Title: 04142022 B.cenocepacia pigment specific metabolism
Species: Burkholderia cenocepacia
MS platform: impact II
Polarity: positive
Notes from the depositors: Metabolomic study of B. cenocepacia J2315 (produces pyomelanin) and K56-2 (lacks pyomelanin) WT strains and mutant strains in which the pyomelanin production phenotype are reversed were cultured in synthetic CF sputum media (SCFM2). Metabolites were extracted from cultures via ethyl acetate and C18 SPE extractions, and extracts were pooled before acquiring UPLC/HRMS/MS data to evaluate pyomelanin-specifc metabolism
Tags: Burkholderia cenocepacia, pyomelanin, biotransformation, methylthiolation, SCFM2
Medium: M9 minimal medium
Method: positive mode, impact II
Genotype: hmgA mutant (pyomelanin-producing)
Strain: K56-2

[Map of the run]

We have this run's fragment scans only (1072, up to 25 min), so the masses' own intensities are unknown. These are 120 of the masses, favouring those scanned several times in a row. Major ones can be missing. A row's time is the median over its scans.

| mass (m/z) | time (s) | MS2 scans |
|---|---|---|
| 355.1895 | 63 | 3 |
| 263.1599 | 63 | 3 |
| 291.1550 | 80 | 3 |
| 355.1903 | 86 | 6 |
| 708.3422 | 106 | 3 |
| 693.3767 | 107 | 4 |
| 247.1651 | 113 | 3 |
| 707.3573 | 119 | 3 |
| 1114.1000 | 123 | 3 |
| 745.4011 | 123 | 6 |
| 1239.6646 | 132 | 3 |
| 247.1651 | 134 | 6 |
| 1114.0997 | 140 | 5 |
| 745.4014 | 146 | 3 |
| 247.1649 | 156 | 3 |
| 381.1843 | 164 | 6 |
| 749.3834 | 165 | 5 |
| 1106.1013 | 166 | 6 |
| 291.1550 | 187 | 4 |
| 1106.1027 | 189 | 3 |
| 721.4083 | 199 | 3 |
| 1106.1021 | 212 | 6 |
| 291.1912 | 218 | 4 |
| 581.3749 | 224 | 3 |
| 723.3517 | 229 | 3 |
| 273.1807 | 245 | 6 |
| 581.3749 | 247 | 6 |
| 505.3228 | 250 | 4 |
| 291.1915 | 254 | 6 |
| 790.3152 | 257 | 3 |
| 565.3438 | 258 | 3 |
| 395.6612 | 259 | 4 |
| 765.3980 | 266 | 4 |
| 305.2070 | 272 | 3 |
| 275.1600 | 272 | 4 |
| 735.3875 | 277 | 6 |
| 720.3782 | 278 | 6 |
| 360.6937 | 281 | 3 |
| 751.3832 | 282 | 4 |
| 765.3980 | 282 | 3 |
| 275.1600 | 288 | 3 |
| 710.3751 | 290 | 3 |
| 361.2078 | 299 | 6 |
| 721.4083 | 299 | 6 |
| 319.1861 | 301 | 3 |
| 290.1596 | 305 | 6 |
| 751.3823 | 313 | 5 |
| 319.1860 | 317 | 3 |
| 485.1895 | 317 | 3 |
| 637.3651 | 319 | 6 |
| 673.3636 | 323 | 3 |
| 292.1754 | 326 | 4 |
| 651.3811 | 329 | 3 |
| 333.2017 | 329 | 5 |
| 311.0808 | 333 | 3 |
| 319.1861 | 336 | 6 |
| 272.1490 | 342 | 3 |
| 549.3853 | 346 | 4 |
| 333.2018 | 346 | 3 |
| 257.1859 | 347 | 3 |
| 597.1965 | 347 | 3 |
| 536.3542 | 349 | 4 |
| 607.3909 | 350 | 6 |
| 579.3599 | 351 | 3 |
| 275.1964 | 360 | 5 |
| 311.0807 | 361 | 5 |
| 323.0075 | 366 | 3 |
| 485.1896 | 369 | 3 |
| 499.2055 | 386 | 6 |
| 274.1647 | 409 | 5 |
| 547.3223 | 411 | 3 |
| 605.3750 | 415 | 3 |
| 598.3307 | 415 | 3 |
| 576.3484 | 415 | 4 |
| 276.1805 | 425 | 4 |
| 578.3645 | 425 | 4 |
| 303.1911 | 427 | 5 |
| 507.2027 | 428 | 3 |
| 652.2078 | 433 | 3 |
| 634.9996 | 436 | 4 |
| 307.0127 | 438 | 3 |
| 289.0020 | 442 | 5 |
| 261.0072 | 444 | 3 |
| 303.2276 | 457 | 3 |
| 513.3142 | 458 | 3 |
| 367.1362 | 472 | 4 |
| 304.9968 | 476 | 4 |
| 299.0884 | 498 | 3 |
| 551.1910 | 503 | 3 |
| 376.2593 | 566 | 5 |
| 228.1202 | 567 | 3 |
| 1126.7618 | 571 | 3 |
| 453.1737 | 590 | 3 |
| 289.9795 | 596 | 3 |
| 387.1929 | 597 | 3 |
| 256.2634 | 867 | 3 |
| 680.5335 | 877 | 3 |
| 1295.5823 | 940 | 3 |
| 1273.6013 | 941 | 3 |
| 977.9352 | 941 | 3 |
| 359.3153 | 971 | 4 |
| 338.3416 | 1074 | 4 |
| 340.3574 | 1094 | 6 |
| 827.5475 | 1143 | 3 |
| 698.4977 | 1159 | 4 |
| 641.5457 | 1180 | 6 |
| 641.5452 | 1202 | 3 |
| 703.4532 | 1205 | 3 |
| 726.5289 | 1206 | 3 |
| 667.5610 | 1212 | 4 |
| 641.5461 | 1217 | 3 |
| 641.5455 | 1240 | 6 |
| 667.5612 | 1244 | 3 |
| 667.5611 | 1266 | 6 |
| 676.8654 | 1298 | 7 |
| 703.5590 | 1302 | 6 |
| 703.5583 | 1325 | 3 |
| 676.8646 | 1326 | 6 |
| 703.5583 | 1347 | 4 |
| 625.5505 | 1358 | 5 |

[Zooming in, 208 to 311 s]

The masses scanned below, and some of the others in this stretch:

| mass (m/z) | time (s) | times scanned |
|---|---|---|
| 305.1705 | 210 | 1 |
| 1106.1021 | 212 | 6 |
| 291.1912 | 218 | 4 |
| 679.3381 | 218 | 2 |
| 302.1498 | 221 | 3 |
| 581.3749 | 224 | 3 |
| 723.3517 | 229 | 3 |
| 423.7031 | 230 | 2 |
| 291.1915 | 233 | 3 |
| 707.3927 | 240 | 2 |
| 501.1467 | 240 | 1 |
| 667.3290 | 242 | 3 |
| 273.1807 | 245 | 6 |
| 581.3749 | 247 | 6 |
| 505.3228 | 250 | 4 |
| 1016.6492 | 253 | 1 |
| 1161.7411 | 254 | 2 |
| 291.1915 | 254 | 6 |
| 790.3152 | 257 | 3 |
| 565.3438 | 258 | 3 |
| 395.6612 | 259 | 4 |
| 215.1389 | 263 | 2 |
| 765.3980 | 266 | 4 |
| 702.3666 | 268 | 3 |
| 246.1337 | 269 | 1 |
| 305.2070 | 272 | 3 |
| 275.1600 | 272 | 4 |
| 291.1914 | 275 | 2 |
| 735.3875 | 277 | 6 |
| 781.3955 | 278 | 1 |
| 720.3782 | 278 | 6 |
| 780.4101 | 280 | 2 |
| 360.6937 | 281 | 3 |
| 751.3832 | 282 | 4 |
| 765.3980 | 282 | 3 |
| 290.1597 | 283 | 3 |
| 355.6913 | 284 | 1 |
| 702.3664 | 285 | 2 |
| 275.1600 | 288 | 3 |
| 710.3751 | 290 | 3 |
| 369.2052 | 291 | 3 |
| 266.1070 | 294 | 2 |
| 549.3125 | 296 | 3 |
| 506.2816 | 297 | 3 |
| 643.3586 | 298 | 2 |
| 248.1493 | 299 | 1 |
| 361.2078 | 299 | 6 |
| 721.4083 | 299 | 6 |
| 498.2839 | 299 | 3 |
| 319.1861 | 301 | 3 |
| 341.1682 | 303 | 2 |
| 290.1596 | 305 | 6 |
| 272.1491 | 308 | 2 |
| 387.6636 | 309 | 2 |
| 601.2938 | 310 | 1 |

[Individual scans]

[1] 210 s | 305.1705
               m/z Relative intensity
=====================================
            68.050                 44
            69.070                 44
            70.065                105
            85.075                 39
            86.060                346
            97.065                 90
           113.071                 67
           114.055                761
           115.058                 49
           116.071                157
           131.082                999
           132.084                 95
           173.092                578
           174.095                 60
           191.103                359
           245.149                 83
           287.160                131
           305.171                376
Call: Ion C13H25N2O6+, likely [M+H]+ of C13H24N2O6; structure open. Class: Carboxylic acids and derivatives.
Annotated peaks: 305.171 C13H25N2O6+ precursor | 287.160 C13H23N2O5+ loss of H2O | 245.149 C11H21N2O4+ loss of C2H4O2 | 191.103 C7H15N2O4+ | 173.092 C7H13N2O3+ | 116.071 C5H10NO2+ | 114.055 C5H8NO2+ | 113.071 C5H9N2O+ | 97.065 C6H9O+ | 86.060 C4H8NO+ | 70.065 C4H8N+ | 69.070 C5H9+ | 68.050 C4H6N+

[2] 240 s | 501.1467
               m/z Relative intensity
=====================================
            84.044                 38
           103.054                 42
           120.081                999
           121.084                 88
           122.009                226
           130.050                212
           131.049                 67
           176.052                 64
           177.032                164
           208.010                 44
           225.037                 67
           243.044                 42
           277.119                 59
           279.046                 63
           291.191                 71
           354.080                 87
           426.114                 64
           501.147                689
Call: Ion C20H29N4O7S2+, likely [M+H]+ of C20H28N4O7S2; structure open. Class: Polypeptides.
Annotated peaks: 501.147 C20H29N4O7S2+ precursor | 426.114 C18H24N3O5S2+ loss of C2H5NO2 | 279.046 C9H15N2O4S2+ | 277.119 C14H17N2O4+ | 208.010 C6H10NO3S2+ | 176.052 C10H10NS+ | 131.049 C9H7O+ | 130.050 C5H8NO3+ | 120.081 C8H10N+ | 103.054 C8H7+
Candidates for C20H28N4O7S2 [M+H]+, with the chance of each: CSSCC(NC(=O)CCC(NC(=O)C(N)Cc1ccccc1)C(=O)O)C(=O)NCC(=O)O (in silico), p=0.13 | something else, p=0.87

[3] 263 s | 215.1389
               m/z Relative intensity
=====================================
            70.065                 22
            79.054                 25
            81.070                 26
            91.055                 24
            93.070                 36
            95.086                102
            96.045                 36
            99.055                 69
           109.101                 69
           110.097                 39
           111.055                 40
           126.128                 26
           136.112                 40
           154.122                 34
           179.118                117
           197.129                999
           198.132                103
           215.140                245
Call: C10H18N2O3, seen as [M+H]+. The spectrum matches Dethiobiotin, CC1NC(=O)NC1CCCCCC(=O)O (MSI level 2). Compound class: Lipids and lipid-like molecules > Fatty Acyls.
Annotated peaks: 215.140 C10H19N2O3+ precursor | 197.129 C10H17N2O2+ loss of H2O | 179.118 C10H15N2O+ loss of 2 H2O | 154.122 C9H16NO+ loss of CH3NO2 | 136.112 C9H14N+ loss of CH5NO3 | 126.128 C8H16N+ loss of C2H3NO3 | 111.055 C5H7N2O+ | 110.097 C7H12N+ | 109.101 C8H13+ | 99.055 C4H7N2O+ from *C1NC(=O)NC1C | 96.045 C5H6NO+ | 95.086 C7H11+ | 93.070 C7H9+ | 81.070 C6H9+ | 70.065 C4H8N+

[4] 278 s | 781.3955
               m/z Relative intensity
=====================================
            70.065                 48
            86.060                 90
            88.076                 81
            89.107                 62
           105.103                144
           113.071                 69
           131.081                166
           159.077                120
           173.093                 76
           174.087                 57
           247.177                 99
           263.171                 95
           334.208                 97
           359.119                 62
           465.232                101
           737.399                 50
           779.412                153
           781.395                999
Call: Low-mass fragments fit 174.087 C6H12N3O3+, 159.077 C6H11N2O3+, 113.071 C5H9N2O+, 105.103 C4H13N2O+, 89.107 C4H13N2+, 88.076 C4H10NO+, 86.060 C4H8NO+, 70.065 C4H8N+.

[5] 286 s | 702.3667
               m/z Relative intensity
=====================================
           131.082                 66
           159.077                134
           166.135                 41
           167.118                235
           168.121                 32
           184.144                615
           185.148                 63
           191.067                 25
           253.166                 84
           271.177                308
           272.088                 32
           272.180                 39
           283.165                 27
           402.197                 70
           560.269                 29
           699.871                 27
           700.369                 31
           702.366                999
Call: Formula C37H45F2N9O3 ([M+H]+), rings plus double bonds: 19. No structure assigned.
Annotated peaks: 702.366 C37H46F2N9O3+ precursor | 560.269 C29H32F2N9O+ | 271.177 C12H23N4O3+ | 253.166 C12H21N4O2+ | 184.144 C9H18N3O+ | 167.118 C9H15N2O+ | 166.135 C6H17FN3O+ | 159.077 C6H11N2O3+

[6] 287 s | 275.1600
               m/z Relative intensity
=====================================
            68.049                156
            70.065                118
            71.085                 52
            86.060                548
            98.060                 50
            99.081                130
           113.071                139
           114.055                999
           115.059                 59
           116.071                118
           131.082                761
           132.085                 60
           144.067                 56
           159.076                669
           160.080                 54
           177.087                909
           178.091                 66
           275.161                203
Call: Ion C12H23N2O5+, likely [M+H]+ of C12H22N2O5; structure open. Class: Carboxylic acids and derivatives.
Annotated peaks: 275.161 C12H23N2O5+ precursor | 177.087 C6H13N2O4+ loss of C6H10O | 159.076 C6H11N2O3+ | 116.071 C5H10NO2+ | 114.055 C5H8NO2+ | 113.071 C5H9N2O+ | 99.081 C6H11O+ | 98.060 C5H8NO+ | 86.060 C4H8NO+ | 71.085 C5H11+ | 70.065 C4H8N+ | 68.049 C4H6N+

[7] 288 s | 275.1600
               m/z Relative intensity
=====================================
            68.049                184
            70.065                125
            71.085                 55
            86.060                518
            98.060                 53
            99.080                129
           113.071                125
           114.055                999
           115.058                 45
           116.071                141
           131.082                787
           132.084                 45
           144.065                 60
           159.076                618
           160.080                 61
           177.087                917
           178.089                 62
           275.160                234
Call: Ion C12H23N2O5+, likely [M+H]+ of C12H22N2O5; structure open. Class: Carboxylic acids and derivatives.
Annotated peaks: 275.160 C12H23N2O5+ precursor | 177.087 C6H13N2O4+ loss of C6H10O | 159.076 C6H11N2O3+ | 144.065 C6H10NO3+ | 116.071 C5H10NO2+ | 114.055 C5H8NO2+ | 113.071 C5H9N2O+ | 99.080 C6H11O+ | 98.060 C5H8NO+ | 86.060 C4H8NO+ | 71.085 C5H11+ | 70.065 C4H8N+ | 68.049 C4H6N+

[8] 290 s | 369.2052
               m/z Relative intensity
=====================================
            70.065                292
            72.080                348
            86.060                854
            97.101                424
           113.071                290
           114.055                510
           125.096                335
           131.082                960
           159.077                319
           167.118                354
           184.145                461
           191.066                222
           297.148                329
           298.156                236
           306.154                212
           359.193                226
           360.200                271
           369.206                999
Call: Low-mass fragments fit 167.118 C9H15N2O+, 159.077 C6H11N2O3+, 125.096 C8H13O+, 114.055 C5H8NO2+, 113.071 C5H9N2O+, 97.101 C7H13+, 86.060 C4H8NO+, 72.080 C4H10N+, 70.065 C4H8N+.

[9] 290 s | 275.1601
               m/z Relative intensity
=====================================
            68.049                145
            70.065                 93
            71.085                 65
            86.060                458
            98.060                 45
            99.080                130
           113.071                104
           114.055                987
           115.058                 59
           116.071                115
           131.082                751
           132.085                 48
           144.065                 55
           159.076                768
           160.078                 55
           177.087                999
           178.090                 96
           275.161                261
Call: Ion C12H23N2O5+, likely [M+H]+ of C12H22N2O5; structure open. Class: Carboxylic acids and derivatives.
Annotated peaks: 275.161 C12H23N2O5+ precursor | 177.087 C6H13N2O4+ loss of C6H10O | 159.076 C6H11N2O3+ | 144.065 C6H10NO3+ | 116.071 C5H10NO2+ | 114.055 C5H8NO2+ | 113.071 C5H9N2O+ | 99.080 C6H11O+ | 98.060 C5H8NO+ | 86.060 C4H8NO+ | 71.085 C5H11+ | 70.065 C4H8N+ | 68.049 C4H6N+

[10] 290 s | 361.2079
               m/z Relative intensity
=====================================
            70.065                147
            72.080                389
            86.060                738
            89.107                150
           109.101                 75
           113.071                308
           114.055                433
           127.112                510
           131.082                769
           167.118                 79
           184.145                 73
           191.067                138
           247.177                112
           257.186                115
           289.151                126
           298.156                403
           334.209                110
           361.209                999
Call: Ion formula probably C15H29N4O6+. The call may need more than this one scan.
Annotated peaks: 361.209 C15H29N4O6+ precursor | 289.151 C11H21N4O5+ loss of C4H8O | 257.186 C13H25N2O3+ | 247.177 C10H23N4O3+ | 191.067 C6H11N2O5+ | 184.145 C9H18N3O+ | 167.118 C9H15N2O+ | 127.112 C8H15O+ | 114.055 C5H8NO2+ | 113.071 C5H9N2O+ | 109.101 C8H13+ | 89.107 C4H13N2+ | 86.060 C4H8NO+ | 72.080 C4H10N+ | 70.065 C4H8N+
Candidates for C15H28N4O6 [M+H]+, with the chance of each: Ile-Gln-Thr, CCC(C)C(N)C(=O)NC(CCC(N)=O)C(=O)NC(C(=O)O)C(C)O, p=0.17 | Leu-Gln-Thr, CC(C)CC(N)C(=O)NC(CCC(N)=O)C(=O)NC(C(=O)O)C(C)O, p=0.05 | something else, p=0.78

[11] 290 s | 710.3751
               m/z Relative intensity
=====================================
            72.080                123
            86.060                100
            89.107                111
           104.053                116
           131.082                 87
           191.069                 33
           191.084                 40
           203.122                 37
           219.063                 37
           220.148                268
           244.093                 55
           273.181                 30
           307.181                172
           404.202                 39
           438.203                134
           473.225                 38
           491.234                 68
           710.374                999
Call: Ion C29H56N7O11S+, likely [M+H]+ of C29H55N7O11S; structure open.
Annotated peaks: 710.374 C29H56N7O11S+ precursor | 491.234 C20H35N4O10+ | 473.225 C20H33N4O9+ | 404.202 C17H30N3O8+ | 244.093 C9H14N3O5+ | 220.148 C9H22N3OS+ | 219.063 C8H7N6O2+ | 203.122 C9H19N2OS+ | 191.084 C7H15N2O2S+ | 191.069 C9H9N3O2+• | 104.053 C4H10NS+ | 89.107 C4H13N2+ | 86.060 C4H8NO+ | 72.080 C4H10N+

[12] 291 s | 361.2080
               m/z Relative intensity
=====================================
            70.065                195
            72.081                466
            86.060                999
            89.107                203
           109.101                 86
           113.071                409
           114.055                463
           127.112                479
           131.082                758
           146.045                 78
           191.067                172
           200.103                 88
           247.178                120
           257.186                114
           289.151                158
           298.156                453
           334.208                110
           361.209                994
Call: Ion formula probably C15H29N4O6+. The call may need more than this one scan.
Annotated peaks: 361.209 C15H29N4O6+ precursor | 289.151 C11H21N4O5+ loss of C4H8O | 257.186 C13H25N2O3+ | 200.103 C8H14N3O3+ | 191.067 C6H11N2O5+ | 146.045 C5H8NO4+ | 127.112 C8H15O+ | 114.055 C5H8NO2+ | 113.071 C5H9N2O+ | 109.101 C8H13+ | 89.107 C4H13N2+ | 86.060 C4H8NO+ | 72.081 C4H10N+ | 70.065 C4H8N+
Candidates for C15H28N4O6 [M+H]+, with the chance of each: Ile-Gln-Thr, CCC(C)C(N)C(=O)NC(CCC(N)=O)C(=O)NC(C(=O)O)C(C)O, p=0.15 | Leu-Gln-Thr, CC(C)CC(N)C(=O)NC(CCC(N)=O)C(=O)NC(C(=O)O)C(C)O, p=0.05 | something else, p=0.80

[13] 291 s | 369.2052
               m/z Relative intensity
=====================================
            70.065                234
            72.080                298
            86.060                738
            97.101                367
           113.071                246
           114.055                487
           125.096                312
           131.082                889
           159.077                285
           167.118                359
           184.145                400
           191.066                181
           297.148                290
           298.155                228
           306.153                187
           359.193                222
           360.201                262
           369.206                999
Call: Low-mass fragments fit 167.118 C9H15N2O+, 159.077 C6H11N2O3+, 125.096 C8H13O+, 114.055 C5H8NO2+, 113.071 C5H9N2O+, 97.101 C7H13+, 86.060 C4H8NO+, 72.080 C4H10N+, 70.065 C4H8N+.

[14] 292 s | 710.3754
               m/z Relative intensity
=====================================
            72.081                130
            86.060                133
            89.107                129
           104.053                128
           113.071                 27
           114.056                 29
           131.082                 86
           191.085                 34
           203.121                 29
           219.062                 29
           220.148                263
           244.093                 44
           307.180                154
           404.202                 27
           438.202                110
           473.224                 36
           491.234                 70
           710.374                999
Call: Ion C29H56N7O11S+, likely [M+H]+ of C29H55N7O11S; structure open.
Annotated peaks: 710.374 C29H56N7O11S+ precursor | 491.234 C20H35N4O10+ | 473.224 C20H33N4O9+ | 438.202 C16H32N5O7S+ | 244.093 C9H14N3O5+ | 220.148 C9H22N3OS+ | 203.121 C9H19N2OS+ | 113.071 C5H9N2O+ | 104.053 C4H10NS+ | 89.107 C4H13N2+ | 86.060 C4H8NO+ | 72.081 C4H10N+

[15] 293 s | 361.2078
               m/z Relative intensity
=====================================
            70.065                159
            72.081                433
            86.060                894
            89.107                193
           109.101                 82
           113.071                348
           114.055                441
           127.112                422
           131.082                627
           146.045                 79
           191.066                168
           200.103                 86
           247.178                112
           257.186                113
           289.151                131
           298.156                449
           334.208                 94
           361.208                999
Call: Ion formula probably C15H29N4O6+. The call may need more than this one scan.
Annotated peaks: 361.208 C15H29N4O6+ precursor | 289.151 C11H21N4O5+ loss of C4H8O | 257.186 C13H25N2O3+ | 200.103 C8H14N3O3+ | 191.066 C6H11N2O5+ | 146.045 C5H8NO4+ | 127.112 C8H15O+ | 114.055 C5H8NO2+ | 113.071 C5H9N2O+ | 109.101 C8H13+ | 89.107 C4H13N2+ | 86.060 C4H8NO+ | 72.081 C4H10N+ | 70.065 C4H8N+
Candidates for C15H28N4O6 [M+H]+, with the chance of each: Ile-Gln-Thr, CCC(C)C(N)C(=O)NC(CCC(N)=O)C(=O)NC(C(=O)O)C(C)O, p=0.15 | Leu-Gln-Thr, CC(C)CC(N)C(=O)NC(CCC(N)=O)C(=O)NC(C(=O)O)C(C)O, p=0.05 | something else, p=0.80

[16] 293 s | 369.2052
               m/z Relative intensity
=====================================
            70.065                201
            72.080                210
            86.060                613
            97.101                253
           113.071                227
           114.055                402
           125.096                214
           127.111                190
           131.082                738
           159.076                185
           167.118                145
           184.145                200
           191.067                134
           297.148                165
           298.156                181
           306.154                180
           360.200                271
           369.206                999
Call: Low-mass fragments fit 167.118 C9H15N2O+, 159.076 C6H11N2O3+, 127.111 C8H15O+, 125.096 C8H13O+, 114.055 C5H8NO2+, 113.071 C5H9N2O+, 97.101 C7H13+, 86.060 C4H8NO+, 72.080 C4H10N+, 70.065 C4H8N+.

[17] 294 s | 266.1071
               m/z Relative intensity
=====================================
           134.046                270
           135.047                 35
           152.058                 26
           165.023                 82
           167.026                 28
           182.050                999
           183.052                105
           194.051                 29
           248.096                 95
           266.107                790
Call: [M+H]+ of C11H15N5OS, probably CSc1nc(NCC=C(C)CO)c2[nH]cnc2n1. Class: Imidazopyrimidines.
Annotated peaks: 266.107 C11H16N5OS+ precursor | 248.096 C11H14N5S+ loss of H2O | 182.050 C6H8N5S+ from *Nc1nc(SC)nc2nc[nH]c12 | 165.023 C6H5N4S+ from *c1nc(SC)nc2nc[nH]c12 | 134.046 C5H4N5+
Candidates for C11H15N5OS [M+H]+, with the chance of each: CSc1nc(NCC=C(C)CO)c2[nH]cnc2n1, p=0.73 | something else, p=0.27

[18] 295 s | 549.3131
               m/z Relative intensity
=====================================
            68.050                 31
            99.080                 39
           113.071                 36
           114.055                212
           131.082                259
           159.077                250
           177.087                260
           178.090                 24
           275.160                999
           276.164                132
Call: The ion at 275.160 would be the monomer if this is a proton-bound dimer. Low-mass fragments fit 159.077 C6H11N2O3+, 114.055 C5H8NO2+.

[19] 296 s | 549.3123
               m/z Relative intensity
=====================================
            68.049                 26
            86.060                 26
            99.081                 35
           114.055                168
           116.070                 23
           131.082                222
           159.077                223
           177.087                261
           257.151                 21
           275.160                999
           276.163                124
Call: The ion at 275.160 would be the monomer if this is a proton-bound dimer. Low-mass fragments fit 159.077 C6H11N2O3+, 114.055 C5H8NO2+.

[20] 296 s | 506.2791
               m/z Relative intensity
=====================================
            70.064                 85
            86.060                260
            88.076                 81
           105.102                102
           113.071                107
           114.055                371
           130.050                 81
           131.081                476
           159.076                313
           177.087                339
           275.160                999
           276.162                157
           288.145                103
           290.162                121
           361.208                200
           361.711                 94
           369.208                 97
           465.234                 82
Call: Low-mass fragments fit 159.076 C6H11N2O3+, 130.050 C5H8NO3+, 114.055 C5H8NO2+, 113.071 C5H9N2O+, 105.102 C4H13N2O+, 88.076 C4H10NO+, 86.060 C4H8NO+.

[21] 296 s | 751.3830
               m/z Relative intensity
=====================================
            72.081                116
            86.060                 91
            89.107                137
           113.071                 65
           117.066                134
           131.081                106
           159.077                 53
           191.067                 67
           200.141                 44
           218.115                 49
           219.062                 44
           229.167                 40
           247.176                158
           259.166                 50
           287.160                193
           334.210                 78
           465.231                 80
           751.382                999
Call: Low-mass fragments fit 159.077 C6H11N2O3+, 117.066 C4H9N2O2+, 113.071 C5H9N2O+, 89.107 C4H13N2+, 86.060 C4H8NO+, 72.081 C4H10N+.

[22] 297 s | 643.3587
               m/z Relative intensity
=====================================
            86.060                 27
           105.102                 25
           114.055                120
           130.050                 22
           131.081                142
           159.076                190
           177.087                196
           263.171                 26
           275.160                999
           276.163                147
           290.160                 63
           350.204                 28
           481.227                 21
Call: Low-mass fragments fit 159.076 C6H11N2O3+, 114.055 C5H8NO2+.

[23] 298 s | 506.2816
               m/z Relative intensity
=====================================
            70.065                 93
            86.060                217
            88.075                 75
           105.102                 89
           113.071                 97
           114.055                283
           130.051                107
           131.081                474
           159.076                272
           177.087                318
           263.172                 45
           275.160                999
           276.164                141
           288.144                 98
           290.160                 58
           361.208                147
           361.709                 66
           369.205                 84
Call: Low-mass fragments fit 159.076 C6H11N2O3+, 114.055 C5H8NO2+, 113.071 C5H9N2O+, 88.075 C4H10NO+, 86.060 C4H8NO+, 70.065 C4H8N+. Tentative formulas, best first: C21H40N5O9+ 0.10.

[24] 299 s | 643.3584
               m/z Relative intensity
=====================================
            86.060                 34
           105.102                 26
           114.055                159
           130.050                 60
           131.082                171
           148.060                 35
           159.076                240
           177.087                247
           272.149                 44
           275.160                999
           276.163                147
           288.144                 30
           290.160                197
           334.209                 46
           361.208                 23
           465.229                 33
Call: Low-mass fragments fit 159.076 C6H11N2O3+, 130.050 C5H8NO3+, 114.055 C5H8NO2+.

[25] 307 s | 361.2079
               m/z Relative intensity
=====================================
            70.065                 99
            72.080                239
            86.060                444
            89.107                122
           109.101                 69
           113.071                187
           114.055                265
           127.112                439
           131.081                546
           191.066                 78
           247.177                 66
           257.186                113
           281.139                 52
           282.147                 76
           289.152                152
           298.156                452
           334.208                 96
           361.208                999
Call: Ion formula probably C15H29N4O6+. The call may need more than this one scan.
Annotated peaks: 361.208 C15H29N4O6+ precursor | 257.186 C13H25N2O3+ | 247.177 C10H23N4O3+ | 191.066 C6H11N2O5+ | 127.112 C8H15O+ | 114.055 C5H8NO2+ | 113.071 C5H9N2O+ | 109.101 C8H13+ | 89.107 C4H13N2+ | 86.060 C4H8NO+ | 72.080 C4H10N+ | 70.065 C4H8N+
Candidates for C15H28N4O6 [M+H]+, with the chance of each: Ile-Gln-Thr, CCC(C)C(N)C(=O)NC(CCC(N)=O)C(=O)NC(C(=O)O)C(C)O, p=0.15 | Leu-Gln-Thr, CC(C)CC(N)C(=O)NC(CCC(N)=O)C(=O)NC(C(=O)O)C(C)O, p=0.05 | something else, p=0.80

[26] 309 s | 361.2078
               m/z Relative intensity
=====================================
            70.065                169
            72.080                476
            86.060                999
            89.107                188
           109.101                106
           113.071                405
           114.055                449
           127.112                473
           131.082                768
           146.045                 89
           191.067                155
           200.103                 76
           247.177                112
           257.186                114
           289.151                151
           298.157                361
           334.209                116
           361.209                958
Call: Ion formula probably C15H29N4O6+. The call may need more than this one scan.
Annotated peaks: 361.209 C15H29N4O6+ precursor | 289.151 C11H21N4O5+ loss of C4H8O | 257.186 C13H25N2O3+ | 247.177 C10H23N4O3+ | 200.103 C8H14N3O3+ | 191.067 C6H11N2O5+ | 146.045 C5H8NO4+ | 127.112 C8H15O+ | 114.055 C5H8NO2+ | 113.071 C5H9N2O+ | 109.101 C8H13+ | 89.107 C4H13N2+ | 86.060 C4H8NO+ | 72.080 C4H10N+ | 70.065 C4H8N+
Candidates for C15H28N4O6 [M+H]+, with the chance of each: Ile-Gln-Thr, CCC(C)C(N)C(=O)NC(CCC(N)=O)C(=O)NC(C(=O)O)C(C)O, p=0.13 | Leu-Gln-Thr, CC(C)CC(N)C(=O)NC(CCC(N)=O)C(=O)NC(C(=O)O)C(C)O, p=0.04 | something else, p=0.83

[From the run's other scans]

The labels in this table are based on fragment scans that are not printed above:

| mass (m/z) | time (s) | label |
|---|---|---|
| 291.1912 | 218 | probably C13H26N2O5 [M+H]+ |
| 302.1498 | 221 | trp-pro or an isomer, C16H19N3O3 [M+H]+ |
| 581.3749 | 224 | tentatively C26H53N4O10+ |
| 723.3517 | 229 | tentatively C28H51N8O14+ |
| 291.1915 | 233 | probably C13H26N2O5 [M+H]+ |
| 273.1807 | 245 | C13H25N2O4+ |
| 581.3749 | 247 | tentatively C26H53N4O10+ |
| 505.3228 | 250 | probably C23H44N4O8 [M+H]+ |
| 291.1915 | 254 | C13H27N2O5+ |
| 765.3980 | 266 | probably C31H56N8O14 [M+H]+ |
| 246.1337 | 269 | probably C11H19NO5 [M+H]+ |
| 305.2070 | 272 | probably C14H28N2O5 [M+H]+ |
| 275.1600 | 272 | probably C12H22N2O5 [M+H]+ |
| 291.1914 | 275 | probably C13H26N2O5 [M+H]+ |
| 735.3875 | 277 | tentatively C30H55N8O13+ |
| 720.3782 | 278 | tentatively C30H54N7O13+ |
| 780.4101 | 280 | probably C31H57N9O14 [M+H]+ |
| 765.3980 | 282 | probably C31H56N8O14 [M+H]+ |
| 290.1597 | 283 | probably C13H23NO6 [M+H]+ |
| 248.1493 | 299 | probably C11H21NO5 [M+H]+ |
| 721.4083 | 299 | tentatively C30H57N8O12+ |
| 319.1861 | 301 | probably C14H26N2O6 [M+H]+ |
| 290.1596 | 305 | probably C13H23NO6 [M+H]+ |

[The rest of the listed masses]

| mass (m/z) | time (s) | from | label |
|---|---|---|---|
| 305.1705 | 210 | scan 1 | probably C13H24N2O6 [M+H]+ |
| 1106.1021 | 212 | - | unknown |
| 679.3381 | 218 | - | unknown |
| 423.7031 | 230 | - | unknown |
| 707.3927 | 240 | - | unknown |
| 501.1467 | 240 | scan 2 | probably C20H28N4O7S2 [M+H]+ |
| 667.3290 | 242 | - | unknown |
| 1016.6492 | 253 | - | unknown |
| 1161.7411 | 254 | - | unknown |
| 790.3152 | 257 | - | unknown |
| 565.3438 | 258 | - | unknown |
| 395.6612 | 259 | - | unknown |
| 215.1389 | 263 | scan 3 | putatively Dethiobiotin, C10H18N2O3 [M+H]+ |
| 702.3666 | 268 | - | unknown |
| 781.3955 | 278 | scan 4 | unknown |
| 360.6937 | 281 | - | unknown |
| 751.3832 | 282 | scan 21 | unknown |
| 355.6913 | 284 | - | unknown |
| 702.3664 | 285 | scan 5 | probably C37H45F2N9O3 [M+H]+ |
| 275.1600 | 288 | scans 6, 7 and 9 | probably C12H22N2O5 [M+H]+ |
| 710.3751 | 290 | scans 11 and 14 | probably C29H55N7O11S [M+H]+ |
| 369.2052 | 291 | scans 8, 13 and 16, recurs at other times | unknown (perhaps background, or a peak's tail) |
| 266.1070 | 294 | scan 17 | likely CSc1nc(NCC=C(C)CO)c2[nH]cnc2n1, C11H15N5OS [M+H]+ |
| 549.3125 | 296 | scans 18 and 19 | unknown |
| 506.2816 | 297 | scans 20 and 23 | unknown |
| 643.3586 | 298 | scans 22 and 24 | unknown |
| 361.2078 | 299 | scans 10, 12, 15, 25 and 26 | tentatively C15H29N4O6+ |
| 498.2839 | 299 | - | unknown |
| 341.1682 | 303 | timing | probably [M+Na]+ of the molecule that gives 319.1861 (C14H26N2O6) |
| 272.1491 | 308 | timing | probably [M+H-H2O]+ of the molecule that gives 290.1596 (C13H23NO6) |
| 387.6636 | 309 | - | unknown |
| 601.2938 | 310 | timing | probably [2M+Na]+ of the molecule that gives 290.1596 (C13H23NO6) |

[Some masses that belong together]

- At 301 s, 2 masses probably come from one molecule, C14H26N2O6: 319.1861 [M+H]+ and 341.1682 [M+Na]+.
- At 305 s, 3 masses probably come from one molecule, C13H23NO6: 290.1596 [M+H]+, 272.1491 [M+H-H2O]+ and 601.2938 [2M+Na]+.